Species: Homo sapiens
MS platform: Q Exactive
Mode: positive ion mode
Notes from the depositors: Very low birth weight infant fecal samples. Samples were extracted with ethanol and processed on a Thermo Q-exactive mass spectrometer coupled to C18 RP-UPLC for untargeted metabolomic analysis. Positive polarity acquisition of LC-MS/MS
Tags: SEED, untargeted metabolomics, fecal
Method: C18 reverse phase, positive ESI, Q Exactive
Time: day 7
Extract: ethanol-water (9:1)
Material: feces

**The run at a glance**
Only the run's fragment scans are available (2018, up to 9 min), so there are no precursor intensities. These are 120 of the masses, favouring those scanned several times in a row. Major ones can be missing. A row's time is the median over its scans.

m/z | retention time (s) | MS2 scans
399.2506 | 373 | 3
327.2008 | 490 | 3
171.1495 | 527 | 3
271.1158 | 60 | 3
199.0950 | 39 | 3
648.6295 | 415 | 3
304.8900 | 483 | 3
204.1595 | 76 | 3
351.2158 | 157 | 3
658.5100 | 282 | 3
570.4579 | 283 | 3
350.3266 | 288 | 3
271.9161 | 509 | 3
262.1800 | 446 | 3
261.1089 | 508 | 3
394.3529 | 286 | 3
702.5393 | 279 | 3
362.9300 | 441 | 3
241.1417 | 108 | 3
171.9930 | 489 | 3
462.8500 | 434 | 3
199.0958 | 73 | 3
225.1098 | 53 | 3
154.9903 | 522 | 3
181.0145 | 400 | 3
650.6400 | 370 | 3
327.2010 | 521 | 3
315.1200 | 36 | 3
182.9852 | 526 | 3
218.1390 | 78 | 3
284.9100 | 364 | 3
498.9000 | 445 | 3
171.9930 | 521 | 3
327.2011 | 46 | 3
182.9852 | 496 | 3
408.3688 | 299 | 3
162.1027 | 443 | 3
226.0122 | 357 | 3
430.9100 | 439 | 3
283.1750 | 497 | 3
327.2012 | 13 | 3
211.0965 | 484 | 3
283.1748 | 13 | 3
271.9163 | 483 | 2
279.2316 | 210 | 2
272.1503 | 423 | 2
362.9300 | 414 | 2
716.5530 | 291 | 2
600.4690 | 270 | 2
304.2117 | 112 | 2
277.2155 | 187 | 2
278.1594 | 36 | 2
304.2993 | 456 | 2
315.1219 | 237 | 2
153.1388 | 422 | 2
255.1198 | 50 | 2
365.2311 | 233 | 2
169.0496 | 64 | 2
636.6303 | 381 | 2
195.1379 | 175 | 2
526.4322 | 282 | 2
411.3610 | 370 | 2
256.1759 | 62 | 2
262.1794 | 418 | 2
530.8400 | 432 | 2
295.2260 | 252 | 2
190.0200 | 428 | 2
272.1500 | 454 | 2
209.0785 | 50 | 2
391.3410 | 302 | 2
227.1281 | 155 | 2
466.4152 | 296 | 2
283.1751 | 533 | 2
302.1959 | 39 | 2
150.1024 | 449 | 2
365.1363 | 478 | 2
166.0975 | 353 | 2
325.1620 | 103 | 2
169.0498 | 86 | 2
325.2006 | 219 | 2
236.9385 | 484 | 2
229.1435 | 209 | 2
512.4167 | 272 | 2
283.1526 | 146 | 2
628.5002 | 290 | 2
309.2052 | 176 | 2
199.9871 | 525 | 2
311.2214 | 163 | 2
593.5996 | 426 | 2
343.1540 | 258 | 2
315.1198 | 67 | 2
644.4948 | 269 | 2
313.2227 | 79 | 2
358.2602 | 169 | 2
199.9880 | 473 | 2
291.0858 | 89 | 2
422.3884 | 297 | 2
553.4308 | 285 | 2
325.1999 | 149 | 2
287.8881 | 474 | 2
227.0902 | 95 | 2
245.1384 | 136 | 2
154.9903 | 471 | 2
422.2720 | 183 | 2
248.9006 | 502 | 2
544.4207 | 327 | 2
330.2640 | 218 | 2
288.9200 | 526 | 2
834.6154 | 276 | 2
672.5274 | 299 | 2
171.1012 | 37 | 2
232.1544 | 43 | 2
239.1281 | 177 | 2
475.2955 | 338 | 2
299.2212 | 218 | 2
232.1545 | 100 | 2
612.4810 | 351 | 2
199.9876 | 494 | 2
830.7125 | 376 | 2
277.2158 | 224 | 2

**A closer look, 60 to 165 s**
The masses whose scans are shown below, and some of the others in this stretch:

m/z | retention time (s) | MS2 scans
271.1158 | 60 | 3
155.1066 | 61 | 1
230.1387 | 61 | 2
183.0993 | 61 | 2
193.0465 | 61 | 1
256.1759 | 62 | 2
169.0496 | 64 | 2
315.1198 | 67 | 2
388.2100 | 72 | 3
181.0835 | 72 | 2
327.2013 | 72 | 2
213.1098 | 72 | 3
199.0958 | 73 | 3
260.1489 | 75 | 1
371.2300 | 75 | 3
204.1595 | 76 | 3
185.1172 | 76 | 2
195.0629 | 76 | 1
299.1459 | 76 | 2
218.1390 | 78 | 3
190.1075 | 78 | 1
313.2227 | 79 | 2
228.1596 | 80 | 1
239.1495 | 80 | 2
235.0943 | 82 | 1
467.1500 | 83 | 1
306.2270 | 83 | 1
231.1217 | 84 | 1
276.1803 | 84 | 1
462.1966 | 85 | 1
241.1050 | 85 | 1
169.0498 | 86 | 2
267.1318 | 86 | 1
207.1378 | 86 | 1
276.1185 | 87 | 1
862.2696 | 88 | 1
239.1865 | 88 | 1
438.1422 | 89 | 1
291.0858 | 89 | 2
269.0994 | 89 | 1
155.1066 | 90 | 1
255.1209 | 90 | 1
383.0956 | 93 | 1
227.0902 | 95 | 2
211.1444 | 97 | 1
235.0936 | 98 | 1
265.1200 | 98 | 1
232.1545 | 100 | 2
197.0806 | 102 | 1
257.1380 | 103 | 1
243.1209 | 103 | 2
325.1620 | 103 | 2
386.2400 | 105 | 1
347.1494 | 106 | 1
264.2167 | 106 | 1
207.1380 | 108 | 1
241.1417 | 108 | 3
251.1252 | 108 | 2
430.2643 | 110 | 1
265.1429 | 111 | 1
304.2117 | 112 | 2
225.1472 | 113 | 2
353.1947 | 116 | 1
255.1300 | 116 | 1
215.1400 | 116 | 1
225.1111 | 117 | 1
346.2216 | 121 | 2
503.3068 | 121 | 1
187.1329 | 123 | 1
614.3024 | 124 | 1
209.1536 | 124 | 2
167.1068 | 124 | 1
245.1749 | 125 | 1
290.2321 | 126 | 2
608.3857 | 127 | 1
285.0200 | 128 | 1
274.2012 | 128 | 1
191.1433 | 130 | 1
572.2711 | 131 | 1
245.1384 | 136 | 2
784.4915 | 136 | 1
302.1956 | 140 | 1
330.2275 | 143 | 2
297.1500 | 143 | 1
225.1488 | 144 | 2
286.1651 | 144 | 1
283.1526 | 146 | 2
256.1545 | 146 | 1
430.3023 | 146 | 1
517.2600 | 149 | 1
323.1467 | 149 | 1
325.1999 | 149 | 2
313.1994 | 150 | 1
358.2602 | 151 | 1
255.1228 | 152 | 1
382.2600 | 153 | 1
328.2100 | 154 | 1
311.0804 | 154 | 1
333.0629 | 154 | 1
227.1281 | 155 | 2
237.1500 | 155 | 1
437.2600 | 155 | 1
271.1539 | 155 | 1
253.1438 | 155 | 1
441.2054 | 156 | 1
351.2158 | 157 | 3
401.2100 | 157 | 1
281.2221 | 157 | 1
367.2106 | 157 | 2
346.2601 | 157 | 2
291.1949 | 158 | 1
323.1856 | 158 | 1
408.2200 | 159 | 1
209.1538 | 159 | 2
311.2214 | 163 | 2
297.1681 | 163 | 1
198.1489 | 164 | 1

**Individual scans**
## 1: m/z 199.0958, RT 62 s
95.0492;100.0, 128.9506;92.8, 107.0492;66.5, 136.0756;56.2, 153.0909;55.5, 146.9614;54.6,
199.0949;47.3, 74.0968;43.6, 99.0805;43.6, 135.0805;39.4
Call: Ion C10H15O4+, likely [M+H]+ of C10H14O4; structure open. A better scan would help confirm this. Estimated probability 0.89.
Annotated peaks:
- m/z 95.0492 C6H7O+
- m/z 99.0805 C6H11O+
- m/z 107.0492 C7H7O+
- m/z 135.0805 C9H11O+
- m/z 153.0909 C9H13O2+
- m/z 199.0949 C10H15O4+ (precursor)

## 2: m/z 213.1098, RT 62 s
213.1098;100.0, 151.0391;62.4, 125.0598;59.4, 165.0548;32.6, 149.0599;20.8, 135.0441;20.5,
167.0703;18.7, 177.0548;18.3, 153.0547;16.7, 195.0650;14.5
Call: Ion formula probably C9H18NaO4+. The call may need more than this one scan. Some main peaks are unassigned, so the spectrum may be mixed.

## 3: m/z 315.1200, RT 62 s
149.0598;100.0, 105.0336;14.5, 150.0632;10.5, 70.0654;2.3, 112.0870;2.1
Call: Unknown.

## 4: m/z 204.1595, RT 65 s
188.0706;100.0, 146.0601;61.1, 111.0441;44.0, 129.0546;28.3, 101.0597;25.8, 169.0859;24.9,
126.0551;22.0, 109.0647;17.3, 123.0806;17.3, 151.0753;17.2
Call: Ion formula probably C10H22NO3+. A better scan would help confirm this. Some main peaks are unassigned, so the spectrum may be mixed.

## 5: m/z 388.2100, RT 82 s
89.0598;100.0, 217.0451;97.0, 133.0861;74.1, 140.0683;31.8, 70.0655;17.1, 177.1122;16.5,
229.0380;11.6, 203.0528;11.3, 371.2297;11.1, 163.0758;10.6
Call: Ion formula probably C22H30NO5+. A better scan would help confirm this. Estimated probability 0.70.
Annotated peaks:
- m/z 70.0655 C4H8N+
- m/z 163.0758 C10H11O2+
- m/z 229.0380 C12H7NO4+•

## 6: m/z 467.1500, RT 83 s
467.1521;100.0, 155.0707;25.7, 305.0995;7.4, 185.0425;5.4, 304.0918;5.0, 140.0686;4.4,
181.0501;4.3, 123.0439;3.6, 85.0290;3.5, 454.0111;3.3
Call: By mass alone: 155.0707 C8H11O3+, 85.0290 C4H5O2+.

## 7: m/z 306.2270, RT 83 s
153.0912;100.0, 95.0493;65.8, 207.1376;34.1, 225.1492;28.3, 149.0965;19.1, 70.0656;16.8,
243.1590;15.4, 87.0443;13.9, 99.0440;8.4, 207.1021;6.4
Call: Ion formula probably C15H32NO5+. Estimated probability 0.69.
Annotated peaks:
- m/z 87.0443 C4H7O2+
- m/z 95.0493 C6H7O+
- m/z 99.0440 C5H7O2+
- m/z 149.0965 C10H13O+
- m/z 153.0912 C9H13O2+
- m/z 207.1376 C13H19O2+
- m/z 225.1492 C13H21O3+
- m/z 243.1590 C13H23O4+

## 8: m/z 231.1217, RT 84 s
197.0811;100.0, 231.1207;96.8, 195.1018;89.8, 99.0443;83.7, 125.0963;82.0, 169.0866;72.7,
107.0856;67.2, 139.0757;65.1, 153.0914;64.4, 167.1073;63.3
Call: Precursor loses 2 H2O to 195.1018. By mass alone: 107.0856 C8H11+.

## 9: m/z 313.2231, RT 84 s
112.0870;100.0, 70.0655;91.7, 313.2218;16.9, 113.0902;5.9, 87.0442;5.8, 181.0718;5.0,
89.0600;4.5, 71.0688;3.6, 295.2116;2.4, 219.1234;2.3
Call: Tentative formulas, best first: C15H29N4O3+, score 0.87. Top candidate: [M+H]+ of C15H28N4O3. Under C15H29N4O3+: fragment formulas: 112.0870 C5H10N3+, 87.0442 C4H7O2+, 70.0655 C4H8N+.

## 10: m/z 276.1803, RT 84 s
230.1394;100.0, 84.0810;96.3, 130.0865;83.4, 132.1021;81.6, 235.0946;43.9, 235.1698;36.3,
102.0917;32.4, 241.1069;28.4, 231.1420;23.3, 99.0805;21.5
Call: The ion is C13H26NO5+. A better scan would help confirm this. Estimated probability 0.95.
Annotated peaks:
- m/z 84.0810 C5H10N+
- m/z 99.0805 C6H11O+
- m/z 102.0917 C5H12NO+
- m/z 130.0865 C6H12NO2+
- m/z 132.1021 C6H14NO2+
- m/z 230.1394 C11H20NO4+

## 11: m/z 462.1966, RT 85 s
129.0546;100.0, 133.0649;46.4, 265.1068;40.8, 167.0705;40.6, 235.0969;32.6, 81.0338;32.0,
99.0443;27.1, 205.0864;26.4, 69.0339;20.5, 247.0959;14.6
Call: Ion C20H32NO11+, likely [M+NH4]+ of C20H28O11; structure open. Estimated probability 0.81.
Annotated peaks:
- m/z 69.0339 C4H5O+
- m/z 81.0338 C5H5O+
- m/z 99.0443 C5H7O2+
- m/z 129.0546 C6H9O3+
- m/z 133.0649 C9H9O+
- m/z 167.0705 C9H11O3+
- m/z 205.0864 C12H13O3+
- m/z 235.0969 C13H15O4+
- m/z 247.0959 C14H15O4+
- m/z 265.1068 C14H17O5+

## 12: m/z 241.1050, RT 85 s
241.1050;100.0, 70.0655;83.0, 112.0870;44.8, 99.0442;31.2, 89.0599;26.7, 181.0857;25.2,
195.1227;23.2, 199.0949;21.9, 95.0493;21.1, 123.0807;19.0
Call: Precursor loses C2H2O to 199.0949. By mass alone: 89.0599 C4H9O2+, 70.0655 C4H8N+. Commonly read as 89.0599 (polyethylene glycol unit), 70.0655 (proline immonium), though other structures fit.

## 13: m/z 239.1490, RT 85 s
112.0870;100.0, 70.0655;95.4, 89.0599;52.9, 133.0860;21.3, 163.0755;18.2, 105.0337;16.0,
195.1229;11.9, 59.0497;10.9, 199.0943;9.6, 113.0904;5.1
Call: By mass alone: 89.0599 C4H9O2+, 70.0655 C4H8N+, 59.0497 C3H7O+. Commonly read as 89.0599 (polyethylene glycol unit), 70.0655 (proline immonium), though other structures fit.

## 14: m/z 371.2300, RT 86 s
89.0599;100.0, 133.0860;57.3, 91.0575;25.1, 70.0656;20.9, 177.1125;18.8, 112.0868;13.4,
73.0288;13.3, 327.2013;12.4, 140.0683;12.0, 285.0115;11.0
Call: By mass alone: 112.0868 C5H10N3+, 89.0599 C4H9O2+, 73.0288 C3H5O2+, 70.0656 C4H8N+. Commonly read as 89.0599 (polyethylene glycol unit), 70.0656 (proline immonium), though other structures fit.

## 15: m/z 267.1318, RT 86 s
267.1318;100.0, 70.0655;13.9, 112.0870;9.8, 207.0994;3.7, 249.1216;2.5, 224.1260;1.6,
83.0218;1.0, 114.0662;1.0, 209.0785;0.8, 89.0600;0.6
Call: Precursor loses H2O to 249.1216, HNCO to 224.1260. By mass alone: 70.0655 C4H8N+. Commonly read as 70.0655 (proline immonium), though other structures fit.

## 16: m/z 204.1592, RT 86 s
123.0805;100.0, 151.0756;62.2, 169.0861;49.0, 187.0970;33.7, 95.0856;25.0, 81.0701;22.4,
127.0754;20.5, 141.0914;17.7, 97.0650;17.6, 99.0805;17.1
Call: Ion C10H22NO3+, likely [M+NH4]+ of C10H18O3; structure open. Estimated probability 0.77.
Annotated peaks:
- m/z 81.0701 C6H9+
- m/z 95.0856 C7H11+
- m/z 97.0650 C6H9O+
- m/z 99.0805 C6H11O+
- m/z 123.0805 C8H11O+
- m/z 127.0754 C7H11O2+
- m/z 141.0914 C8H13O2+

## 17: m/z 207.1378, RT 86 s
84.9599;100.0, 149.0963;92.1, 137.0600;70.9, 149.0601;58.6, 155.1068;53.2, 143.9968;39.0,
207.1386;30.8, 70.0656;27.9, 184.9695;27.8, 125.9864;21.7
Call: By mass alone: 70.0656 C4H8N+. Commonly read as 70.0656 (proline immonium), though other structures fit.

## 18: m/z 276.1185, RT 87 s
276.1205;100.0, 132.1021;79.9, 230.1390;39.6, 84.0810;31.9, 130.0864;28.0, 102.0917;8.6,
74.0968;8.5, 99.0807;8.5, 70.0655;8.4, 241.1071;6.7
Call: By mass alone: 102.0917 C5H12NO+, 84.0810 C5H10N+, 74.0968 C4H12N+, 70.0655 C4H8N+. Commonly read as 84.0810 (lysine or pipecolate immonium), though other structures fit.

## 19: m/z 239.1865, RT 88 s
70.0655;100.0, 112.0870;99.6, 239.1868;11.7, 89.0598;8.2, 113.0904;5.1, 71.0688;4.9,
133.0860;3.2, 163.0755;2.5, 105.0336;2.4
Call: By mass alone: 70.0655 C4H8N+. Commonly read as 70.0655 (proline immonium), though other structures fit. Tentative formulas, best first: C12H23N4O+, score 0.50.

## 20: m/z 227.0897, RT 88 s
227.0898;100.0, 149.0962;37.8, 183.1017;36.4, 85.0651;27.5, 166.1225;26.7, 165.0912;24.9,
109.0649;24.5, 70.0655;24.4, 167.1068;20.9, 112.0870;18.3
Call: By mass alone: 85.0651 C5H9O+, 70.0655 C4H8N+. Commonly read as 70.0655 (proline immonium), though other structures fit.

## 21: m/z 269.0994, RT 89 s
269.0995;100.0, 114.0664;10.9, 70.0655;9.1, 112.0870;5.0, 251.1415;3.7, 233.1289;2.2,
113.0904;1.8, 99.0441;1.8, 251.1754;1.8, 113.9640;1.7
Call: By mass alone: 70.0655 C4H8N+. Commonly read as 70.0655 (proline immonium), though other structures fit.

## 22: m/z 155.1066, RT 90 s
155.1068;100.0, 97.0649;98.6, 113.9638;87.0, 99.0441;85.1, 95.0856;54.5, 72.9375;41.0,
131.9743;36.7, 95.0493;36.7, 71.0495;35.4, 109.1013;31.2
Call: Ion C9H15O2+, likely [M+H]+ of C9H14O2; structure open. Estimated probability 0.85.
Annotated peaks:
- m/z 71.0495 C4H7O+
- m/z 95.0493 C6H7O+
- m/z 95.0856 C7H11+
- m/z 97.0649 C6H9O+
- m/z 99.0441 C5H7O2+
- m/z 109.1013 C8H13+
- m/z 155.1068 C9H15O2+ (precursor)

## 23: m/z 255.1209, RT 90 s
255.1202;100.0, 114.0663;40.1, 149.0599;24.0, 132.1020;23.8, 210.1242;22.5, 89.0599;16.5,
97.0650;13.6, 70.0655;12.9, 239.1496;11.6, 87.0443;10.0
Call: By mass alone: 89.0599 C4H9O2+, 87.0443 C4H7O2+, 70.0655 C4H8N+. Commonly read as 89.0599 (polyethylene glycol unit), 70.0655 (proline immonium), though other structures fit.

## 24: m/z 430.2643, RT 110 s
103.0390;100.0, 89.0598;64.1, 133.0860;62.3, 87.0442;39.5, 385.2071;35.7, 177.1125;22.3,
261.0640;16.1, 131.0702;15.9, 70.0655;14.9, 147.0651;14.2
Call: Ion C18H40NO10+, likely [M+NH4]+ of C18H36O10; structure open. Estimated probability 0.91.
Annotated peaks:
- m/z 87.0442 C4H7O2+
- m/z 89.0598 C4H9O2+
- m/z 103.0390 C4H7O3+
- m/z 131.0702 C6H11O3+
- m/z 133.0860 C6H13O3+
- m/z 147.0651 C6H11O4+
- m/z 177.1125 C8H17O4+
- m/z 385.2071 C16H33O10+
Structure candidates for C18H36O10 [M+NH4]+, most likely first:
- CCOC(=O)COCCOCCOCCOCCOCCOCCOCCO (35%)
- COC(=O)CCOCCOCCOCCOCCOCCOCCOCCO (13%)
- other (52%)

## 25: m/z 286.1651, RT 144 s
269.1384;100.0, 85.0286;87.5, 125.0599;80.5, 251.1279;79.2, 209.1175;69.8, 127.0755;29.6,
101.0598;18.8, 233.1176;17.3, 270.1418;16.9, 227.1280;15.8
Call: Level 3: CAR 7:2;O | C14H23NO5 | [M+H]+. The places of the oxygens and of any double bond are not determined.
Annotated peaks:
- m/z 85.0286 C4H5O2+
- m/z 101.0598 C5H9O2+
- m/z 125.0599 C7H9O2+
- m/z 127.0755 C7H11O2+
- m/z 209.1175 C12H17O3+
- m/z 227.1280 C12H19O4+
- m/z 233.1176 C14H17O3+
- m/z 251.1279 C14H19O4+
- m/z 269.1384 C14H21O5+

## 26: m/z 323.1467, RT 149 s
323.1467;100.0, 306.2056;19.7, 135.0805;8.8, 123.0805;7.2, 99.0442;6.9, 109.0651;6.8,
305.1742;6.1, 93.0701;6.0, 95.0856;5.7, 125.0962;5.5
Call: The ion is C15H24NaO6+. This ion alone may not settle the call. Estimated probability 0.96.
Annotated peaks:
- m/z 93.0701 C7H9+
- m/z 95.0856 C7H11+
- m/z 99.0442 C5H7O2+
- m/z 109.0651 C7H9O+
- m/z 123.0805 C8H11O+
- m/z 125.0962 C8H13O+
- m/z 135.0805 C9H11O+
- m/z 323.1467 C15H24NaO6+ (precursor)

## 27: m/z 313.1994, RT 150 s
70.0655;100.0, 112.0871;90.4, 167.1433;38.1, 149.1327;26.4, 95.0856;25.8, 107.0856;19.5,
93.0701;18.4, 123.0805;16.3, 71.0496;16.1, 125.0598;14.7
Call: By mass alone: 149.1327 C11H17+, 107.0856 C8H11+, 95.0856 C7H11+, 93.0701 C7H9+, 71.0496 C4H7O+, 70.0655 C4H8N+. Commonly read as 70.0655 (proline immonium), though other structures fit.

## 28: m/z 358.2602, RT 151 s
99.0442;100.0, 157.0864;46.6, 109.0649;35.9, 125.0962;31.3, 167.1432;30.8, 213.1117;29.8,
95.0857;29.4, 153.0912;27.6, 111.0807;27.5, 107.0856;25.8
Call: Ion formula probably C19H36NO5+. Estimated probability 0.71.
Annotated peaks:
- m/z 95.0857 C7H11+
- m/z 99.0442 C5H7O2+
- m/z 107.0856 C8H11+
- m/z 109.0649 C7H9O+
- m/z 111.0807 C7H11O+
- m/z 125.0962 C8H13O+
- m/z 153.0912 C9H13O2+
- m/z 157.0864 C8H13O3+
- m/z 167.1432 C11H19O+
- m/z 213.1117 C11H17O4+

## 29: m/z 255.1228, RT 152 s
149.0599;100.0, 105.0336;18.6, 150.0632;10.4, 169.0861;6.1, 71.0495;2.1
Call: Likely 2-[2-(2-hydroxyethoxy)ethoxy]ethyl benzoate, O=C(OCCOCCOCCO)c1ccccc1 (C13H18O5, [M+H]+). Estimated probability 0.79.
Annotated peaks:
- m/z 105.0336 C7H5O+ benzoyl
- m/z 149.0599 C9H9O2+
- m/z 169.0861 C9H13O3+
Structure candidates for C13H18O5 [M+H]+, most likely first:
- 2-[2-(2-hydroxyethoxy)ethoxy]ethyl benzoate, O=C(OCCOCCOCCO)c1ccccc1 (79%)
- other (21%)

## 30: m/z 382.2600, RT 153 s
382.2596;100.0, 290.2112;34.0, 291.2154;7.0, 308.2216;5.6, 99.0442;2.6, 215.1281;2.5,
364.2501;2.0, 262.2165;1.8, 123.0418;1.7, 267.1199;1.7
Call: Ion formula probably C21H36NO5+. Estimated probability 0.73.
Annotated peaks:
- m/z 99.0442 C5H7O2+
- m/z 215.1281 C11H19O4+
- m/z 262.2165 C17H28NO+
- m/z 290.2112 C18H28NO2+
- m/z 308.2216 C18H30NO3+
- m/z 364.2501 C21H34NO4+
- m/z 382.2596 C21H36NO5+ (precursor)

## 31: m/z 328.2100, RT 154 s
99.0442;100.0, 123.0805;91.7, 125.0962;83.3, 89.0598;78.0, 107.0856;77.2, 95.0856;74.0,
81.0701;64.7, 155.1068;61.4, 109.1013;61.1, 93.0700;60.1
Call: Ion formula probably C17H30NO5+. A better scan would help confirm this. Estimated probability 0.77.
Annotated peaks:
- m/z 81.0701 C6H9+
- m/z 93.0700 C7H9+
- m/z 95.0856 C7H11+
- m/z 99.0442 C5H7O2+
- m/z 107.0856 C8H11+
- m/z 109.1013 C8H13+
- m/z 123.0805 C8H11O+
- m/z 125.0962 C8H13O+
- m/z 155.1068 C9H15O2+

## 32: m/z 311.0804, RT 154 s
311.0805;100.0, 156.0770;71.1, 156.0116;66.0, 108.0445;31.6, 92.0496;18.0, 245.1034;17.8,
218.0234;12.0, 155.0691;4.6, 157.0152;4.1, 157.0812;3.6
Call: Neutral formula C12H14N4O4S ([M+H]+); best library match Sulfadimethoxine, SMILES COc1cc(NS(=O)(=O)c2ccc(N)cc2)nc(OC)n1. Ambiguous: Sulfadoxine (COc1ncnc(NS(=O)(=O)c2ccc(N)cc2)c1OC) fits too.
Annotated peaks:
- m/z 92.0496 C6H6N+
- m/z 108.0445 C6H6NO+
- m/z 156.0116 C6H6NO2S+
- m/z 156.0770 C6H10N3O2+
- m/z 218.0234 C6H8N3O4S+
- m/z 245.1034 C12H13N4O2+
- m/z 311.0805 C12H15N4O4S+ (precursor)

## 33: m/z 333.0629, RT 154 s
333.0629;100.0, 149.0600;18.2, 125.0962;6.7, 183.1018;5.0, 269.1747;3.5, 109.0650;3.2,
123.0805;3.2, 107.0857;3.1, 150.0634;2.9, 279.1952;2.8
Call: Elutes with scan 32, and the two masses fit one molecule, C12H14N4O4S, as [M+H]+ there and [M+Na]+ here. Tentatively Sulfadimethoxine, COc1cc(NS(=O)(=O)c2ccc(N)cc2)nc(OC)n1 or a related isomer (C12H14N4O4S, [M+Na]+). This ion alone may not settle the call. Estimated probability 0.66.
Annotated peaks:
- m/z 107.0857 C8H11+
- m/z 109.0650 C7H9O+
- m/z 123.0805 C8H11O+
- m/z 125.0962 C8H13O+
- m/z 149.0600 C9H9O2+
- m/z 183.1018 C11H14NNa+•
- m/z 333.0629 C12H14N4NaO4S+ (precursor)

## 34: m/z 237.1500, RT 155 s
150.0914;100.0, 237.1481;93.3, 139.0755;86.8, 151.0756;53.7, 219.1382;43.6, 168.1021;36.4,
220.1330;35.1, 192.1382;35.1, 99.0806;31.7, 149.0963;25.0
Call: Ion C14H21O3+, likely [M+H]+ of C14H20O3; structure open. Estimated probability 0.86.
Annotated peaks:
- m/z 99.0806 C6H11O+
- m/z 139.0755 C8H11O2+
- m/z 149.0963 C10H13O+
- m/z 151.0756 C9H11O2+
- m/z 219.1382 C14H19O2+
- m/z 237.1481 C14H21O3+ (precursor)

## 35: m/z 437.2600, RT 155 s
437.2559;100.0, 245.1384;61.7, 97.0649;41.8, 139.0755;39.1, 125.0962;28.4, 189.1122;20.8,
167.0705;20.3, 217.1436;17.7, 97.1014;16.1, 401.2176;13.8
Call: By mass alone: 97.1014 C7H13+. Tentative formulas, best first: C18H37N4O8+, score 0.14.

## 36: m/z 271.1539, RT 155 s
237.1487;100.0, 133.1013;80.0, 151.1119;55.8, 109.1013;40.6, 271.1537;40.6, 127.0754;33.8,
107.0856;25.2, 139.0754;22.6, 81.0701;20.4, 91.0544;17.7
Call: Ion formula probably C14H23O5+. A better scan would help confirm this. Estimated probability 0.72.
Annotated peaks:
- m/z 81.0701 C6H9+
- m/z 91.0544 C7H7+
- m/z 107.0856 C8H11+
- m/z 109.1013 C8H13+
- m/z 127.0754 C7H11O2+
- m/z 133.1013 C10H13+
- m/z 139.0754 C8H11O2+
- m/z 151.1119 C10H15O+
- m/z 271.1537 C14H23O5+ (precursor)

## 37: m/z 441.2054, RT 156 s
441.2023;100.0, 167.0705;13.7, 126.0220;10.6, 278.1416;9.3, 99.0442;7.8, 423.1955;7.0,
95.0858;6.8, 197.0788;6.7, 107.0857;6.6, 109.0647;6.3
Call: Precursor loses H2O to 423.1955. By mass alone: 107.0857 C8H11+, 95.0858 C7H11+. Tentative formulas, best first: C21H33N2O6S+, score 0.26; C23H30N4O3P+, score 0.08.

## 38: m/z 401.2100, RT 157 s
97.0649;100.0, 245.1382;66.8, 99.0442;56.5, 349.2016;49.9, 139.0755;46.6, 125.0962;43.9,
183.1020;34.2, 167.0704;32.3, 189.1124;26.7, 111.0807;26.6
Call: Unassigned.

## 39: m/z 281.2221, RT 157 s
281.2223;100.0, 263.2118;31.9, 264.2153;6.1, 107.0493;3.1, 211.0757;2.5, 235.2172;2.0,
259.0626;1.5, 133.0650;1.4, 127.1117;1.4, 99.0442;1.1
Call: Ion C16H29N2O2+, likely [M+H]+ of C16H28N2O2; structure open. Estimated probability 0.75.
Annotated peaks:
- m/z 107.0493 C7H7O+
- m/z 127.1117 C8H15O+
- m/z 133.0650 C9H9O+
- m/z 235.2172 C15H27N2+
- m/z 263.2118 C16H27N2O+
- m/z 281.2223 C16H29N2O2+ (precursor)

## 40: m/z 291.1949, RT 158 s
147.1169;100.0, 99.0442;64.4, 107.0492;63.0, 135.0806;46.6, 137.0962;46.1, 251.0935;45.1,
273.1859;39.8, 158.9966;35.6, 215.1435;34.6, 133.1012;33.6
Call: Ion C18H27O3+, likely [M+H]+ of C18H26O3; structure open. Estimated probability 0.79.
Annotated peaks:
- m/z 99.0442 C5H7O2+
- m/z 107.0492 C7H7O+
- m/z 133.1012 C10H13+
- m/z 135.0806 C9H11O+
- m/z 137.0962 C9H13O+
- m/z 147.1169 C11H15+
- m/z 215.1435 C15H19O+
- m/z 273.1859 C18H25O2+

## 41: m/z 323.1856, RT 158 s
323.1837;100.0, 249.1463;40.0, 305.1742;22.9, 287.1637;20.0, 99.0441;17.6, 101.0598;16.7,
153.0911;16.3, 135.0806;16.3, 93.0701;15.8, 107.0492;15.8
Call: The ion is C18H27O5+. A better scan would help confirm this. Estimated probability 0.97.
Annotated peaks:
- m/z 93.0701 C7H9+
- m/z 99.0441 C5H7O2+
- m/z 101.0598 C5H9O2+
- m/z 107.0492 C7H7O+
- m/z 135.0806 C9H11O+
- m/z 153.0911 C9H13O2+
- m/z 287.1637 C18H23O3+
- m/z 305.1742 C18H25O4+
- m/z 323.1837 C18H27O5+ (precursor)

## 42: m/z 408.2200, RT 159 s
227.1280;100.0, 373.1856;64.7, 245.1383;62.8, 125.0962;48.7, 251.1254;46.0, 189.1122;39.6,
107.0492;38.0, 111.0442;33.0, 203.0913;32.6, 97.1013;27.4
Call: Ion formula probably C18H34NO9+.
Annotated peaks:
- m/z 97.1013 C7H13+
- m/z 107.0492 C7H7O+
- m/z 111.0442 C6H7O2+
- m/z 125.0962 C8H13O+
- m/z 189.1122 C9H17O4+
- m/z 203.0913 C9H15O5+
- m/z 227.1280 C12H19O4+
- m/z 245.1383 C12H21O5+
- m/z 373.1856 C18H29O8+

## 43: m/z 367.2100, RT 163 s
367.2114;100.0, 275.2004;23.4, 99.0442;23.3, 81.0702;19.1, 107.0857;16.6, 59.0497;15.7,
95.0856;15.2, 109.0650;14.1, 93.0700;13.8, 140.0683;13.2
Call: Ion formula probably C20H31O6+. A better scan would help confirm this. Estimated probability 0.80.
Annotated peaks:
- m/z 59.0497 C3H7O+
- m/z 81.0702 C6H9+
- m/z 93.0700 C7H9+
- m/z 95.0856 C7H11+
- m/z 99.0442 C5H7O2+
- m/z 107.0857 C8H11+
- m/z 109.0650 C7H9O+
- m/z 275.2004 C18H27O2+
- m/z 367.2114 C20H31O6+ (precursor)

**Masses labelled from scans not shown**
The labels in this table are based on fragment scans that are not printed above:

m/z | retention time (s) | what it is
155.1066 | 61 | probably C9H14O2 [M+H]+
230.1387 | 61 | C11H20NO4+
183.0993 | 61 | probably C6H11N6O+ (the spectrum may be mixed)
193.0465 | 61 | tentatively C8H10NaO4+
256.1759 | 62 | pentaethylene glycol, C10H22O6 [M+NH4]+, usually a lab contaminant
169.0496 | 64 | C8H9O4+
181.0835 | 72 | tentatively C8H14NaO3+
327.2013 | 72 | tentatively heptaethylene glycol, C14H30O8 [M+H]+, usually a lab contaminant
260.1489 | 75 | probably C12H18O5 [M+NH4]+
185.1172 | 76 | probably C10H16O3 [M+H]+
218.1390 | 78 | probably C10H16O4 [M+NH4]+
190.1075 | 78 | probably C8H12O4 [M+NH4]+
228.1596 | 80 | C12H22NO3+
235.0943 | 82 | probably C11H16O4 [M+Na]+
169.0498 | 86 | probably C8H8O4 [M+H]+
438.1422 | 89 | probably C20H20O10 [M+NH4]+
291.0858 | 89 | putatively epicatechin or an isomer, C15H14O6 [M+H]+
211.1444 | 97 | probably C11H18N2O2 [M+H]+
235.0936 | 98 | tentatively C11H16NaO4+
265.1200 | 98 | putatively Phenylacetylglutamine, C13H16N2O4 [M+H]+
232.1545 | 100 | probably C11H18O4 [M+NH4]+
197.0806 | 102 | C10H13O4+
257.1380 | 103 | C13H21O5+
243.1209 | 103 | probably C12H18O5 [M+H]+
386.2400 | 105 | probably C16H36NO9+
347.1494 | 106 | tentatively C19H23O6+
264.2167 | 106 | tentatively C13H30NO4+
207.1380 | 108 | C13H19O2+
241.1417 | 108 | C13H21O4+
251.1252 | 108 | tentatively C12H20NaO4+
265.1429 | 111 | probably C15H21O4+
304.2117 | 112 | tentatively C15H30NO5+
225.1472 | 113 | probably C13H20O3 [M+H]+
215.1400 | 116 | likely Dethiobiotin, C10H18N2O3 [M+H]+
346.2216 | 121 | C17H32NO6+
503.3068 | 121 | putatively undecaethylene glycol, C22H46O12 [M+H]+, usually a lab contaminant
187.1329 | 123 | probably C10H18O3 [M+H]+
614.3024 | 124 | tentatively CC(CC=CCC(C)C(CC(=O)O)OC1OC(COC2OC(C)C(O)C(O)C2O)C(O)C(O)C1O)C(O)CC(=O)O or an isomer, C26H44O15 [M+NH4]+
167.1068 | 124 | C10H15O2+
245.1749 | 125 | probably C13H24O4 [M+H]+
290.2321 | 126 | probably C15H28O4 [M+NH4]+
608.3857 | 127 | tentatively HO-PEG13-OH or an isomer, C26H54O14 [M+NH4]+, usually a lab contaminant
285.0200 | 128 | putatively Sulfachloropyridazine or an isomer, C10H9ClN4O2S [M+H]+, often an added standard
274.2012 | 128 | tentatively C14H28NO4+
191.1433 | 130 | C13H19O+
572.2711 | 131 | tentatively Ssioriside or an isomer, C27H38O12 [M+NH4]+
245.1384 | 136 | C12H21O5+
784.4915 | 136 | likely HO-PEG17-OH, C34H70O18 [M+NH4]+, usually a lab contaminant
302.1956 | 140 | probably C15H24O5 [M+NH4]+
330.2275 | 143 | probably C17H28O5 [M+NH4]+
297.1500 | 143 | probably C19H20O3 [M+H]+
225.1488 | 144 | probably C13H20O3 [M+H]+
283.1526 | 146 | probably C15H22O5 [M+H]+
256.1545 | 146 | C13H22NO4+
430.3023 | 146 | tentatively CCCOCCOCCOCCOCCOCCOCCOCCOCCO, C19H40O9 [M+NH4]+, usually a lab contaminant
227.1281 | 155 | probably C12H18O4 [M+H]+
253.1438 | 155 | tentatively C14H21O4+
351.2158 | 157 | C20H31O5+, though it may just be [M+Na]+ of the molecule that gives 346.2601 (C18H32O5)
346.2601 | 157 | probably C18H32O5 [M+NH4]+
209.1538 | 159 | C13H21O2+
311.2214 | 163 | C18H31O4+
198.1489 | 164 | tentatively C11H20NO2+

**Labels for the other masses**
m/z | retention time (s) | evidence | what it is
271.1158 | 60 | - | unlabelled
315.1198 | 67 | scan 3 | unlabelled
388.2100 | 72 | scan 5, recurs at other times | tentatively C22H30NO5+ (perhaps background, or a peak's tail)
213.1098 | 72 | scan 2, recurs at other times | tentatively C9H18NaO4+ (the spectrum may be mixed) (perhaps background, or a peak's tail)
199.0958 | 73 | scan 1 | probably C10H14O4 [M+H]+
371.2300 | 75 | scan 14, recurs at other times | unlabelled (perhaps background, or a peak's tail)
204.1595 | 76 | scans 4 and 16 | probably C10H18O3 [M+NH4]+
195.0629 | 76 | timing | probably [M+Na]+ of the molecule that gives 190.1075 (C8H12O4)
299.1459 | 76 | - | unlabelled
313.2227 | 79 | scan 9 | unlabelled
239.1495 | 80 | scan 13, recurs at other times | unlabelled (perhaps background, or a peak's tail)
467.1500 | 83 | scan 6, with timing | probably [M+Na]+ of the molecule that gives 462.1966 (C20H28O11)
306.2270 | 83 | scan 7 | tentatively C15H32NO5+
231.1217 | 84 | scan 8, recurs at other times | unlabelled (perhaps background, or a peak's tail)
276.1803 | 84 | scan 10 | probably C13H26NO5+
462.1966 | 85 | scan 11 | probably C20H28O11 [M+NH4]+
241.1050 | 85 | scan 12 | unlabelled
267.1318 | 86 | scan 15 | unlabelled
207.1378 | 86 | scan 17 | unlabelled
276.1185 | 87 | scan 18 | unlabelled
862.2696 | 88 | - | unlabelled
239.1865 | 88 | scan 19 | unlabelled
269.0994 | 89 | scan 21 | unlabelled
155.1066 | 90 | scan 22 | probably C9H14O2 [M+H]+
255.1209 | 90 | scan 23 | unlabelled
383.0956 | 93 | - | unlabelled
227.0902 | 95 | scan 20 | unlabelled
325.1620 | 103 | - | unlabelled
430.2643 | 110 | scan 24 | probably C18H36O10 [M+NH4]+
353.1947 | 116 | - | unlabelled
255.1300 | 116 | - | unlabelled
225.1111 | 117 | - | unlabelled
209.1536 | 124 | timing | probably [M+H-2H2O]+ of the molecule that gives 245.1749 (C13H24O4)
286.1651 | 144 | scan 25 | CAR 7:2;O, C14H23NO5 [M+H]+
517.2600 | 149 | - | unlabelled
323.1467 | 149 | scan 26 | probably C15H24NaO6+
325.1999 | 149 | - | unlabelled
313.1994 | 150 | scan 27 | unlabelled
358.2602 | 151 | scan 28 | tentatively C19H36NO5+
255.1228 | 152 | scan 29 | likely 2-[2-(2-hydroxyethoxy)ethoxy]ethyl benzoate, C13H18O5 [M+H]+, usually a lab contaminant
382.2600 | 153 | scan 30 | tentatively C21H36NO5+
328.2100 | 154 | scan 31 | tentatively C17H30NO5+
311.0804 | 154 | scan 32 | putatively Sulfadimethoxine or an isomer, C12H14N4O4S [M+H]+, often an added standard
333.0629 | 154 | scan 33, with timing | probably [M+Na]+ of the molecule that gives 311.0804 (putatively Sulfadimethoxine or an isomer), often an added standard
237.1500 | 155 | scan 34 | probably C14H20O3 [M+H]+
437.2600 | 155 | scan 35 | unlabelled
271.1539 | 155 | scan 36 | tentatively C14H23O5+
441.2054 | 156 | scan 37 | unlabelled
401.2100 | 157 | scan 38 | unlabelled
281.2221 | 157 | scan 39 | probably C16H28N2O2 [M+H]+
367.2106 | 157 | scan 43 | tentatively C20H31O6+
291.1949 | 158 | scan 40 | probably C18H26O3 [M+H]+
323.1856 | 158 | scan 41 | probably C18H27O5+
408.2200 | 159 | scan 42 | tentatively C18H34NO9+
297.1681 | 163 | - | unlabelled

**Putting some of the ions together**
- At 78 s, 2 masses probably come from one molecule, C8H12O4: 190.1075 [M+NH4]+ and 195.0629 [M+Na]+.
- At 85 s, 2 masses probably come from one molecule, C20H28O11: 462.1966 [M+NH4]+ and 467.1500 [M+Na]+.
- At 125 s, 2 masses probably come from one molecule, C13H24O4: 245.1749 [M+H]+ and 209.1536 [M+H-2H2O]+.
- At 154 s, 2 masses probably come from one molecule, putatively Sulfadimethoxine or an isomer (C12H14N4O4S), often an added standard: 311.0804 [M+H]+ and 333.0629 [M+Na]+.